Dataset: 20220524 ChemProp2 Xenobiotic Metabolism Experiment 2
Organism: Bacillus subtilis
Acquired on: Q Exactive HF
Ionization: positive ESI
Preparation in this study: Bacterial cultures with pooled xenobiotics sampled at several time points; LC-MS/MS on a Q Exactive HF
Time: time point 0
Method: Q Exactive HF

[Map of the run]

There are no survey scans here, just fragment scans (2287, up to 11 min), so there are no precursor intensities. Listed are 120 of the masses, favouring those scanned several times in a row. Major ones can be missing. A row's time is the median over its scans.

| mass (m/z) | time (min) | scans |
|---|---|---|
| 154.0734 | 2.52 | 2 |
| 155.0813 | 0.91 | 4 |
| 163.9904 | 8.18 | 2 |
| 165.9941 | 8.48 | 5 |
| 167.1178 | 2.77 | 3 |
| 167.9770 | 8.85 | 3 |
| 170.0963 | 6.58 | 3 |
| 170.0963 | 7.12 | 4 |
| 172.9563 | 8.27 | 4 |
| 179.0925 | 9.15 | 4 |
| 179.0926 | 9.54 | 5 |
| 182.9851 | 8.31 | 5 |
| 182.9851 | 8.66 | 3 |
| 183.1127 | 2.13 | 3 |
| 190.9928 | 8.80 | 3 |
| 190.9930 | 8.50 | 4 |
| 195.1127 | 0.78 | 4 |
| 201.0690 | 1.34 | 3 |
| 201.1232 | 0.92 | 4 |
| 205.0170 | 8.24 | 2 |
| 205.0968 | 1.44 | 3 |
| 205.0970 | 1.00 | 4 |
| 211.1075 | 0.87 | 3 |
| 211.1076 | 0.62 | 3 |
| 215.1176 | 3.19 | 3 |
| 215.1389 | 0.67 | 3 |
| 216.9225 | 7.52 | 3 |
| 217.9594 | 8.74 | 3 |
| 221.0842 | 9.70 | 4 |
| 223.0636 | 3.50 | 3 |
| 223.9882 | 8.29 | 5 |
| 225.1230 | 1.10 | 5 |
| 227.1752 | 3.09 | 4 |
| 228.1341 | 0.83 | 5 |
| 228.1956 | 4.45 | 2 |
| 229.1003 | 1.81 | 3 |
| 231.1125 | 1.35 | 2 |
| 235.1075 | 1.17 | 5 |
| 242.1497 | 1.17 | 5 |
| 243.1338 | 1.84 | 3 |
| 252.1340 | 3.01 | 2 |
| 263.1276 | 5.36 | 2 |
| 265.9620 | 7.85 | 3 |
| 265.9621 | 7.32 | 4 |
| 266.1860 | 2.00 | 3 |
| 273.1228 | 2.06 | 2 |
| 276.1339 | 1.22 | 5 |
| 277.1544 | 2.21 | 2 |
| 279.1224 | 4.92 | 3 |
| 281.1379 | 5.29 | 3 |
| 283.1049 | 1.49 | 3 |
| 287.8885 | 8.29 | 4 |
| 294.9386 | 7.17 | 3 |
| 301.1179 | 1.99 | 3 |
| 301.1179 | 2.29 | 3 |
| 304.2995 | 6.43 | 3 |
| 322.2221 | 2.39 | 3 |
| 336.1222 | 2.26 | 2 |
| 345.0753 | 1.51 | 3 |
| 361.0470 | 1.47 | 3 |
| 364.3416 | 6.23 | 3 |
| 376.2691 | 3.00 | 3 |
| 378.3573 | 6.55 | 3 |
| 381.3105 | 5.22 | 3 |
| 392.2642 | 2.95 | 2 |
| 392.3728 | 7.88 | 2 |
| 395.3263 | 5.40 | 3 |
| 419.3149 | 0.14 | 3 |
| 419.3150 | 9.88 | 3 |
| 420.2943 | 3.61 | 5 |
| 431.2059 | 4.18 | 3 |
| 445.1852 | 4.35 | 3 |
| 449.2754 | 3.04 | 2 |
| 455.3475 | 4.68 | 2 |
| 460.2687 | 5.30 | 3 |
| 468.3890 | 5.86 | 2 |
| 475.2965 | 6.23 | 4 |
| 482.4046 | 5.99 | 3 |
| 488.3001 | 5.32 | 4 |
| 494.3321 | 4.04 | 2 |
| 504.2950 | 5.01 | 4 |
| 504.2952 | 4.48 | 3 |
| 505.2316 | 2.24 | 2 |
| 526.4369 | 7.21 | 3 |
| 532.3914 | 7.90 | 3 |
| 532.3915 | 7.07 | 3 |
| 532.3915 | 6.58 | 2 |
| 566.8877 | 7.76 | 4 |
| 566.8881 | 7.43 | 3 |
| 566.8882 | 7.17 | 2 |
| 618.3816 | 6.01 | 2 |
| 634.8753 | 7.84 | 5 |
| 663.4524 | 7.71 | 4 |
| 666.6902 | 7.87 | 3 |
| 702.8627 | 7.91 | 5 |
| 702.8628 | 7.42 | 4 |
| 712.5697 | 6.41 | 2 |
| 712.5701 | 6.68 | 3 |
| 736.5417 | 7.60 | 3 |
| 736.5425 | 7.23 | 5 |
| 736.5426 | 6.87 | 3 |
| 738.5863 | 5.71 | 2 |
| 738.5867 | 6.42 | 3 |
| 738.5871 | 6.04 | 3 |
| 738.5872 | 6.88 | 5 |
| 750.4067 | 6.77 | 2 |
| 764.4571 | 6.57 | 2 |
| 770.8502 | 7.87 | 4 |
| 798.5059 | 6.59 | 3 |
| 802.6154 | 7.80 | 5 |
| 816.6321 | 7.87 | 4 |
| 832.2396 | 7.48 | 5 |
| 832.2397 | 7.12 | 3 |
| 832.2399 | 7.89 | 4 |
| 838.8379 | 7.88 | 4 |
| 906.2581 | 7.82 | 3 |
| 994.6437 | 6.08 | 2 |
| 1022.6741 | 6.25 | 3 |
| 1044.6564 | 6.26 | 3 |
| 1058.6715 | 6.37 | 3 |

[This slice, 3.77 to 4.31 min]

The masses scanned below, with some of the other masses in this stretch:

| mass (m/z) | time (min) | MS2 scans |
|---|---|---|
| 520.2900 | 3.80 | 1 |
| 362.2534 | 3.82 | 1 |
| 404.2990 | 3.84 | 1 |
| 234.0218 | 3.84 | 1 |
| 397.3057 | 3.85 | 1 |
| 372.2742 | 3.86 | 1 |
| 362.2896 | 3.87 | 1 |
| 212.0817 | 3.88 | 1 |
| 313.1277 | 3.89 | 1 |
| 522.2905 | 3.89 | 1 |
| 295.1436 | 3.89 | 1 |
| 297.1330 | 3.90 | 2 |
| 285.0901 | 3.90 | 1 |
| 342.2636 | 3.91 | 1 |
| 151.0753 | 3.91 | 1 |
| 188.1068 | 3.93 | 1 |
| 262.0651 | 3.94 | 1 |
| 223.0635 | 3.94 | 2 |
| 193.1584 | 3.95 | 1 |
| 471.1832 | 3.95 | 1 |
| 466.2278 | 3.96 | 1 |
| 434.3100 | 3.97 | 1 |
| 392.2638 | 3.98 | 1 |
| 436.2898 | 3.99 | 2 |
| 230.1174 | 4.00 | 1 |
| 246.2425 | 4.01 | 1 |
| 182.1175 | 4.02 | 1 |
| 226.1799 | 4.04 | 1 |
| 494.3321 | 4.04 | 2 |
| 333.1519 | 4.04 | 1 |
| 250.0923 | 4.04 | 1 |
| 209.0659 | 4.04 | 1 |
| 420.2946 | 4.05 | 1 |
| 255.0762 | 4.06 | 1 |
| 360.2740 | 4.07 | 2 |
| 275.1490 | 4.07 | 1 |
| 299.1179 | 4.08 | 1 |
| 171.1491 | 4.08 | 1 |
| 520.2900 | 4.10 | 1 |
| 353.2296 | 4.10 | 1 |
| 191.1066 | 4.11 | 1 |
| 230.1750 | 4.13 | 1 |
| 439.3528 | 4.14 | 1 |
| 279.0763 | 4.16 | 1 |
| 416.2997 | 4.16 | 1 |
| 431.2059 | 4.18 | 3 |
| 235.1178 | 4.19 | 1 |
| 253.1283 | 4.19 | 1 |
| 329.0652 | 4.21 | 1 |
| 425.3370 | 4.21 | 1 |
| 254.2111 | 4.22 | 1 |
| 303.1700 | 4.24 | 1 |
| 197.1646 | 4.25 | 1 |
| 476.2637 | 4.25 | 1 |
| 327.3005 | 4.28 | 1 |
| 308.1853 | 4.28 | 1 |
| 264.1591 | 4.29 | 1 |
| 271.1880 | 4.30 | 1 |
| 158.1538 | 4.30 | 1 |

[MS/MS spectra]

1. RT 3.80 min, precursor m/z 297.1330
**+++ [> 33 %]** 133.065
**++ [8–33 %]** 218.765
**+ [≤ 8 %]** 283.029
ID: C15H21O6+; most likely C15H20O6 as [M+H]+. No structure assigned. Estimated probability 0.92.
Peaks: 133.065: C9H9O+

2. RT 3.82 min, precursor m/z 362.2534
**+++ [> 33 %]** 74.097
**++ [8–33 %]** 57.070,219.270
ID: Ion formula probably C18H36NO6+. Estimated probability 0.71.
Peaks: 74.097: C4H12N+ | 57.070: C4H9+

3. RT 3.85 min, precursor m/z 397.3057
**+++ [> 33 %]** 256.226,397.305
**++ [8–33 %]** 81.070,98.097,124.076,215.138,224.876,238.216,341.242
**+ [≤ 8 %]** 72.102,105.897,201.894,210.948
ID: Fragments with one fitting formula: 124.076 C7H10NO+, 98.097 C6H12N+, 81.070 C6H9+.

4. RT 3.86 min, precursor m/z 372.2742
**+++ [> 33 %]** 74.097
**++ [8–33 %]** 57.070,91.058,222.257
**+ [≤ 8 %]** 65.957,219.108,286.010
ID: Ion formula probably C20H38NO5+. Estimated probability 0.60.
Peaks: 74.097: C4H12N+ | 57.070: C4H9+

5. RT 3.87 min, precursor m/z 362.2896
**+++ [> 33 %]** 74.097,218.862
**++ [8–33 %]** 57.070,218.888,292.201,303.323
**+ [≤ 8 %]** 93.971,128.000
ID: Ion formula probably C19H40NO5+. Estimated probability 0.73.
Peaks: 74.097: C4H12N+ | 57.070: C4H9+

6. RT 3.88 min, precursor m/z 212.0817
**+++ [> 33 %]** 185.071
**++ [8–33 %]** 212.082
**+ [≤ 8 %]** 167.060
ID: C12H10N3O+; most likely C12H9N3O as [M+H]+. No structure assigned. Estimated probability 0.99.
Structure candidates for C12H9N3O [M+H]+, most likely first: 9H-Pyrido[3,4-b]indole-1-carboxamide, NC(=O)c1nccc2c1[nH]c1ccccc12 25% | 9H-pyrido[3,4-b]indole-3-carboxamide, NC(=O)c1cc2c(cn1)[nH]c1ccccc12 12% | none of these 63%
Peaks: 212.082: C12H10N3O+ precursor | 185.071: C11H9N2O+ (loss of HCN) | 167.060: C11H7N2+ (loss of CH3NO)

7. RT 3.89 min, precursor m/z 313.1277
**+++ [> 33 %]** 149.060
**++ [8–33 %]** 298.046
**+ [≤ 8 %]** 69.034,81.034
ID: Ion formula probably C15H21O7+. Estimated probability 0.73.
Peaks: 149.060: C9H9O2+ | 81.034: C5H5O+ | 69.034: C4H5O+

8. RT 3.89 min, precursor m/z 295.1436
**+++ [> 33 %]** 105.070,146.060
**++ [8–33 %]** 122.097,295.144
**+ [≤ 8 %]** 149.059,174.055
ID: C18H19N2O2+; most likely C18H18N2O2 as [M+H]+. No structure assigned. Estimated probability 0.95.
Structure candidates for C18H18N2O2 [M+H]+, most likely first: O=C(Cc1c[nH]c2ccc(O)cc12)NCCc1ccccc1 (in silico) 21% | none of these 79%
Peaks: 295.144: C18H19N2O2+ precursor | 174.055: C10H8NO2+ | 149.059: C9H9O2+ | 146.060: C9H8NO+ | 122.097: C8H12N+ | 105.070: C8H9+

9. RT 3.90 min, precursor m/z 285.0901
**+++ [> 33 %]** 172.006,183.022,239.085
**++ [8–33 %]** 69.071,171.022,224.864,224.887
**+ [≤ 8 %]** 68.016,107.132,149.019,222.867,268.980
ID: C12H17N2O4S+; most likely C12H16N2O4S as [M+H]+. No structure assigned. Estimated probability 0.93. Likely class: Carboxylic acids and derivatives.
Peaks: 239.085: C11H15N2O2S+ (loss of CH2O2) | 183.022: C7H7N2O2S+ | 172.006: C6H6NO3S+ | 171.022: C6H7N2O2S+ | 69.071: C5H9+

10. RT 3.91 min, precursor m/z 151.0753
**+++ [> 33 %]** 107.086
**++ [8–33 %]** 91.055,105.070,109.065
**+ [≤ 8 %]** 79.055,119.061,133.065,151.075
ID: C9H11O2+; most likely C9H10O2 as [M+H]+. No structure assigned. Estimated probability 0.99. Likely class: Benzene and substituted derivatives.
Structure candidates for C9H10O2 [M+H]+, most likely first: 3,4-Dimethylbenzoic acid, Cc1ccc(C(=O)O)cc1C 12% | Hydrocinnamic acid, O=C(O)CCc1ccccc1 9% | 3,5-dimethylbenzoic acid, Cc1cc(C)cc(C(=O)O)c1 8% | 2,3-dimethylbenzoic acid, Cc1cccc(C(=O)O)c1C 7% | 2,4-dimethylbenzoic acid, Cc1ccc(C(=O)O)c(C)c1 5% | none of these 59%
Peaks: 151.075: C9H11O2+ precursor | 133.065: C9H9O+ (loss of H2O) | 109.065: C7H9O+ (loss of C2H2O) | 107.086: C8H11+ (loss of CO2) | 105.070: C8H9+ (loss of CH2O2) | 91.055: C7H7+ (loss of C2H4O2) | 79.055: C6H7+ (loss of C3H4O2)

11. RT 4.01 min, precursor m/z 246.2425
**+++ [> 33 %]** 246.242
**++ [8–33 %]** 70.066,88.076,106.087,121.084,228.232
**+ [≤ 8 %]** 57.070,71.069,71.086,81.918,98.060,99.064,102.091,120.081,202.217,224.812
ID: Ion formula C14H32NO2+; adduct and structure open. Estimated probability 1.00.
Peaks: 246.242: C14H32NO2+ precursor | 228.232: C14H30NO+ (loss of H2O) | 202.217: C12H28NO+ (loss of C2H4O) | 71.086: C5H11+ | 57.070: C4H9+

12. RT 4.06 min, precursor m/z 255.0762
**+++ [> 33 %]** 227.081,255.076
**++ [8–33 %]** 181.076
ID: C14H11N2O3+; most likely C14H10N2O3 as [M+H]+. No structure assigned. Estimated probability 1.00.
Structure candidates for C14H10N2O3 [M+H]+, most likely first: 9H-Pyrido(3,4-b)indole-3-carboxylic acid, 1-acetyl-, CC(=O)c1nc(C(=O)O)cc2c1[nH]c1ccccc12 15% | O=C(O)c1cc2c([nH]c3ccccc32)c(C=CO)n1 (in silico) 5% | 5-methyl-4-oxo-1H-1,10-phenanthroline-2-carboxylic acid, Cc1cc2cccnc2c2[nH]c(C(=O)O)cc(=O)c12 3% | none of these 77%
Peaks: 255.076: C14H11N2O3+ precursor | 227.081: C13H11N2O2+ (loss of CO) | 181.076: C12H9N2+ (loss of C2H2O3)

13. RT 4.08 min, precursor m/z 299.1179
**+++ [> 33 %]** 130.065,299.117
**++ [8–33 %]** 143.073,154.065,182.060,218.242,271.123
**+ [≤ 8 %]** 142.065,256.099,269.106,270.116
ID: Ion formula probably C20H15N2O+. Estimated probability 0.75.
Peaks: 299.117: C20H15N2O+ precursor | 271.123: C19H15N2+ (loss of CO) | 269.106: C19H13N2+ (loss of CH2O) | 182.060: C12H8NO+ | 154.065: C11H8N+ | 143.073: C10H9N+• | 142.065: C10H8N+ | 130.065: C9H8N+

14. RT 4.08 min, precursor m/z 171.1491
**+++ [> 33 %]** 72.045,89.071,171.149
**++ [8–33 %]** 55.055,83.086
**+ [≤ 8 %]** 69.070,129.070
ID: C9H19N2O+; most likely C9H18N2O as [M+H]+. No structure assigned. Estimated probability 0.93.
Structure candidates for C9H18N2O [M+H]+, most likely first: 3-Cyclohexyl-1,1-dimethylurea, CN(C)C(=O)NC1CCCCC1 26% | none of these 74%
Peaks: 171.149: C9H19N2O+ precursor | 89.071: C3H9N2O+ (loss of C6H10) | 83.086: C6H11+ (loss of C3H8N2O) | 72.045: C3H6NO+ (loss of C6H13N) | 69.070: C5H9+ | 55.055: C4H7+

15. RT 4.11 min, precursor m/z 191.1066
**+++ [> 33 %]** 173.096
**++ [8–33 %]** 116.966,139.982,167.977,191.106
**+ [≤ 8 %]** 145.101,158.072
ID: Ion formula C12H15O2+; adduct and structure open. Estimated probability 1.00.
Structure candidates for C12H14O2 [M+H]+, most likely first: Ligustilide, CCCC=C1OC(=O)C2=C1CCC=C2 14% | none of these 86%
Peaks: 191.106: C12H15O2+ precursor | 173.096: C12H13O+ (loss of H2O) | 145.101: C11H13+ (loss of CH2O2)

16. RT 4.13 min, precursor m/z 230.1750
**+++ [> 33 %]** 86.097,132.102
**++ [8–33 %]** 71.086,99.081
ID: C12H24NO3+; most likely C12H23NO3 as [M+H]+. No structure assigned. Estimated probability 0.96.
Peaks: 132.102: C6H14NO2+ (loss of C6H10O) | 99.081: C6H11O+ | 86.097: C5H12N+ | 71.086: C5H11+

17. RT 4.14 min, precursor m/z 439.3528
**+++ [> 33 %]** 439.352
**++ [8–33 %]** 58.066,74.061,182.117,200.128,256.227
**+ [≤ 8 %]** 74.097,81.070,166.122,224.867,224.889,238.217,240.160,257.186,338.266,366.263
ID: Tentatively CC1(C)CC2(CC(C)(C)N1)OC1(CCCCCCCCCCC1)N(CC(O)CO)C2=O (C25H46N2O4, [M+H]+). Estimated probability 0.61.
Structure candidates for C25H46N2O4 [M+H]+, most likely first: CC1(C)CC2(CC(C)(C)N1)OC1(CCCCCCCCCCC1)N(CC(O)CO)C2=O 61% | none of these 39%
Peaks: 439.352: C25H47N2O4+ precursor | 257.186: C13H25N2O3+ | 256.227: C15H30NO2+ | 240.160: C13H22NO3+ | 238.217: C15H28NO+ | 200.128: C10H18NO3+ | 182.117: C10H16NO2+ | 166.122: C10H16NO+ | 81.070: C6H9+ | 74.097: C4H12N+ | 74.061: C3H8NO+ | 58.066: C3H8N+

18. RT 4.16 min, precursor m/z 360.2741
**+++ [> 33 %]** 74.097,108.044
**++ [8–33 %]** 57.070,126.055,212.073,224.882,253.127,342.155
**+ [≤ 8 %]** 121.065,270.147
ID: Ion formula probably C19H38NO5+. Estimated probability 0.81.
Peaks: 126.055: C6H8NO2+ | 121.065: C8H9O+ | 108.044: C6H6NO+ | 74.097: C4H12N+ | 57.070: C4H9+

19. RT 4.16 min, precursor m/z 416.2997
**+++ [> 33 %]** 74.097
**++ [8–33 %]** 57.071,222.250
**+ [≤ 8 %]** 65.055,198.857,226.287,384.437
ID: Ion formula probably C22H42NO6+. Another ion of the same compound would help confirm this. Estimated probability 0.58.
Peaks: 74.097: C4H12N+ | 57.071: C4H9+

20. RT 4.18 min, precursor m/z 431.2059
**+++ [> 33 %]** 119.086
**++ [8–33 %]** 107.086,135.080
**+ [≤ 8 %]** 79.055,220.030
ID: Ion formula C24H31O7+; adduct and structure open. Estimated probability 0.98.
Peaks: 135.080: C9H11O+ | 119.086: C9H11+ | 107.086: C8H11+ | 79.055: C6H7+

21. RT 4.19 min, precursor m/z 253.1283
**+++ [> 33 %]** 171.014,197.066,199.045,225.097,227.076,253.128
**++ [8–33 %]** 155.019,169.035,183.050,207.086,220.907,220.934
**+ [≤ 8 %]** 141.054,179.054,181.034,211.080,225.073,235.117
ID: Mass differences fit C2H4 to 225.097, C4H8 to 197.066.

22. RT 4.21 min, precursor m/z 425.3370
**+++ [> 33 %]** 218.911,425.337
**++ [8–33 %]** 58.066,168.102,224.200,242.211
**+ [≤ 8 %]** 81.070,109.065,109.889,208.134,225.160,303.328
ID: Fragments with one fitting formula: 109.065 C7H9O+, 81.070 C6H9+.

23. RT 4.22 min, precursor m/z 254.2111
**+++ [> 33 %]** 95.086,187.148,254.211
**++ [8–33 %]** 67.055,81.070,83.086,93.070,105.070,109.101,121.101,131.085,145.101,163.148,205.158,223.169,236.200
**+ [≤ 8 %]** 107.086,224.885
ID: Ion formula C15H28NO2+; adduct and structure open. Estimated probability 0.98.
Peaks: 254.211: C15H28NO2+ precursor | 236.200: C15H26NO+ (loss of H2O) | 223.169: C14H23O2+ (loss of CH5N) | 205.158: C14H21O+ | 187.148: C14H19+ | 163.148: C12H19+ (loss of C3H9NO2) | 131.085: C10H11+ | 121.101: C9H13+ | 109.101: C8H13+ | 107.086: C8H11+ | 105.070: C8H9+ | 95.086: C7H11+ | 93.070: C7H9+ | 83.086: C6H11+ | 81.070: C6H9+ | 67.055: C5H7+

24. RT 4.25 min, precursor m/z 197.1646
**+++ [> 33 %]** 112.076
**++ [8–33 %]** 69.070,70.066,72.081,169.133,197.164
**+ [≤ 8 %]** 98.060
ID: C11H21N2O+; most likely C11H20N2O as [M+H]+. No structure assigned. Estimated probability 0.70.
Structure candidates for C11H20N2O [M+H]+, most likely first: di(piperidin-1-yl)methanone, O=C(N1CCCCC1)N1CCCCC1 21% | none of these 79%
Peaks: 197.164: C11H21N2O+ precursor | 169.133: C9H17N2O+ (loss of C2H4) | 112.076: C6H10NO+ (loss of C5H11N) | 98.060: C5H8NO+ (loss of C6H13N) | 72.081: C4H10N+ | 70.066: C4H8N+ | 69.070: C5H9+

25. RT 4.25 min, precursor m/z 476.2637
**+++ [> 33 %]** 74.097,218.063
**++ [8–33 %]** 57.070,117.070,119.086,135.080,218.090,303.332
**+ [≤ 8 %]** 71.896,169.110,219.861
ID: Fragments with one fitting formula: 119.086 C9H11+, 117.070 C9H9+.

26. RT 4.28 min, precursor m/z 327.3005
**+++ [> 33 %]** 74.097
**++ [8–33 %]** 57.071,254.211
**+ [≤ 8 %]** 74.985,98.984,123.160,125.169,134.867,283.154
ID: C19H39N2O2+; most likely C19H38N2O2 as [M+H]+. No structure assigned. Estimated probability 0.96.
Structure candidates for C19H38N2O2 [M+H]+, most likely first: N,N,N',N'-tetraethylundecanediamide, CCN(CC)C(=O)CCCCCCCCCC(=O)N(CC)CC 19% | N-[(2S)-1-(butylamino)-1-oxopropan-2-yl]dodecanamide, CCCCCCCCCCCC(=O)NC(C)C(=O)NCCCC 3% | none of these 78%
Peaks: 254.211: C15H28NO2+ (loss of C4H11N) | 74.097: C4H12N+ | 57.071: C4H9+

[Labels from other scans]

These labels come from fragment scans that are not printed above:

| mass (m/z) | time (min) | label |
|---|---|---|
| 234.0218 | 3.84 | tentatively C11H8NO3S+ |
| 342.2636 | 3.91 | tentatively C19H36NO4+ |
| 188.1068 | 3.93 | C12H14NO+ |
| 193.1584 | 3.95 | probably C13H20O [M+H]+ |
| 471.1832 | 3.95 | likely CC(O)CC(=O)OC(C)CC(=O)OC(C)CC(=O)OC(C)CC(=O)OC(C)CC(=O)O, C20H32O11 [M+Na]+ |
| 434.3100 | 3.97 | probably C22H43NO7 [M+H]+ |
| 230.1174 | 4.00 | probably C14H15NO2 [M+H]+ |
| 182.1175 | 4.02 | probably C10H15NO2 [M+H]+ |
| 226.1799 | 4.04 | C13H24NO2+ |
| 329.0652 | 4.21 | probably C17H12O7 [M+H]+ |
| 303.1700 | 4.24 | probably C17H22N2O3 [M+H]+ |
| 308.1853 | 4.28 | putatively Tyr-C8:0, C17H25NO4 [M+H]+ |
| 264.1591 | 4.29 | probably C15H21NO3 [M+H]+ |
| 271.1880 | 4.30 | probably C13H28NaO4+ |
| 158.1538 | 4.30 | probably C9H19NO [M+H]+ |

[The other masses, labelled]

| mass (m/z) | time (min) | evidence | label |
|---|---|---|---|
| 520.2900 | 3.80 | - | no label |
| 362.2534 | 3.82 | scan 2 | tentatively C18H36NO6+ |
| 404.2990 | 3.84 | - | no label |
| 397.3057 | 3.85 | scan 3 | no label |
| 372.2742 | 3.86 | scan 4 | tentatively C20H38NO5+ |
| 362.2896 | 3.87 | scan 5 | tentatively C19H40NO5+ |
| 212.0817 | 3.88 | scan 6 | probably C12H9N3O [M+H]+ |
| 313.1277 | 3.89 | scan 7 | tentatively C15H21O7+ |
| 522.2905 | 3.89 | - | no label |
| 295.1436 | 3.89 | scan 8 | probably C18H18N2O2 [M+H]+ |
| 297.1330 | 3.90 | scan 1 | probably C15H20O6 [M+H]+ |
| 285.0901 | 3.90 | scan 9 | probably C12H16N2O4S [M+H]+ |
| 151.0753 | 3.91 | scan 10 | probably C9H10O2 [M+H]+ |
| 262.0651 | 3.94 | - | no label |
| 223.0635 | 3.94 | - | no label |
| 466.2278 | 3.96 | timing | probably [M+NH4]+ of the molecule that gives 471.1832 (C20H32O11) |
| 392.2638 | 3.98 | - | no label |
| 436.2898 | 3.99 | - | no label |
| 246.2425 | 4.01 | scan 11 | C14H32NO2+ |
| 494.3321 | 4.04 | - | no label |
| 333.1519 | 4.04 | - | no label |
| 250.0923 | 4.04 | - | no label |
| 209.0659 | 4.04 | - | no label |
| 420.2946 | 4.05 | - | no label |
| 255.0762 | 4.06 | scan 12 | probably C14H10N2O3 [M+H]+ |
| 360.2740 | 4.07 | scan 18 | tentatively C19H38NO5+ |
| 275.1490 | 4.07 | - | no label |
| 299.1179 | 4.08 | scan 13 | tentatively C20H15N2O+ |
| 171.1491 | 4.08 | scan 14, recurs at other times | probably C9H18N2O [M+H]+ (perhaps background, or a peak's tail) |
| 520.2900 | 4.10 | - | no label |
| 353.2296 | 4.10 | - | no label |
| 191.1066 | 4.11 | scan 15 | C12H15O2+ |
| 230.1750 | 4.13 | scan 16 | probably C12H23NO3 [M+H]+ |
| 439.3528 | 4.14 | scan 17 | tentatively CC1(C)CC2(CC(C)(C)N1)OC1(CCCCCCCCCCC1)N(CC(O)CO)C2=O, C25H46N2O4 [M+H]+, usually a lab contaminant |
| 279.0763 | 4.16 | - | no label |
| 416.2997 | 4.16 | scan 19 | tentatively C22H42NO6+ |
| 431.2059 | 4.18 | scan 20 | C24H31O7+ |
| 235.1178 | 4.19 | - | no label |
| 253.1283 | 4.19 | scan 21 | no label |
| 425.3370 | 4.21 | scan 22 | no label |
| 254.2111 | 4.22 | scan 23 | C15H28NO2+ |
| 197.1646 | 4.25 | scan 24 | probably C11H20N2O [M+H]+ |
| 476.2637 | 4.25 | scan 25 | no label |
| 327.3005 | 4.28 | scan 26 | probably C19H38N2O2 [M+H]+ |

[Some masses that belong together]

- At 3.95 min, 2 masses probably come from one molecule, likely CC(O)CC(=O)OC(C)CC(=O)OC(C)CC(=O)OC(C)CC(=O)OC(C)CC(=O)O (C20H32O11): 471.1832 [M+Na]+ and 466.2278 [M+NH4]+.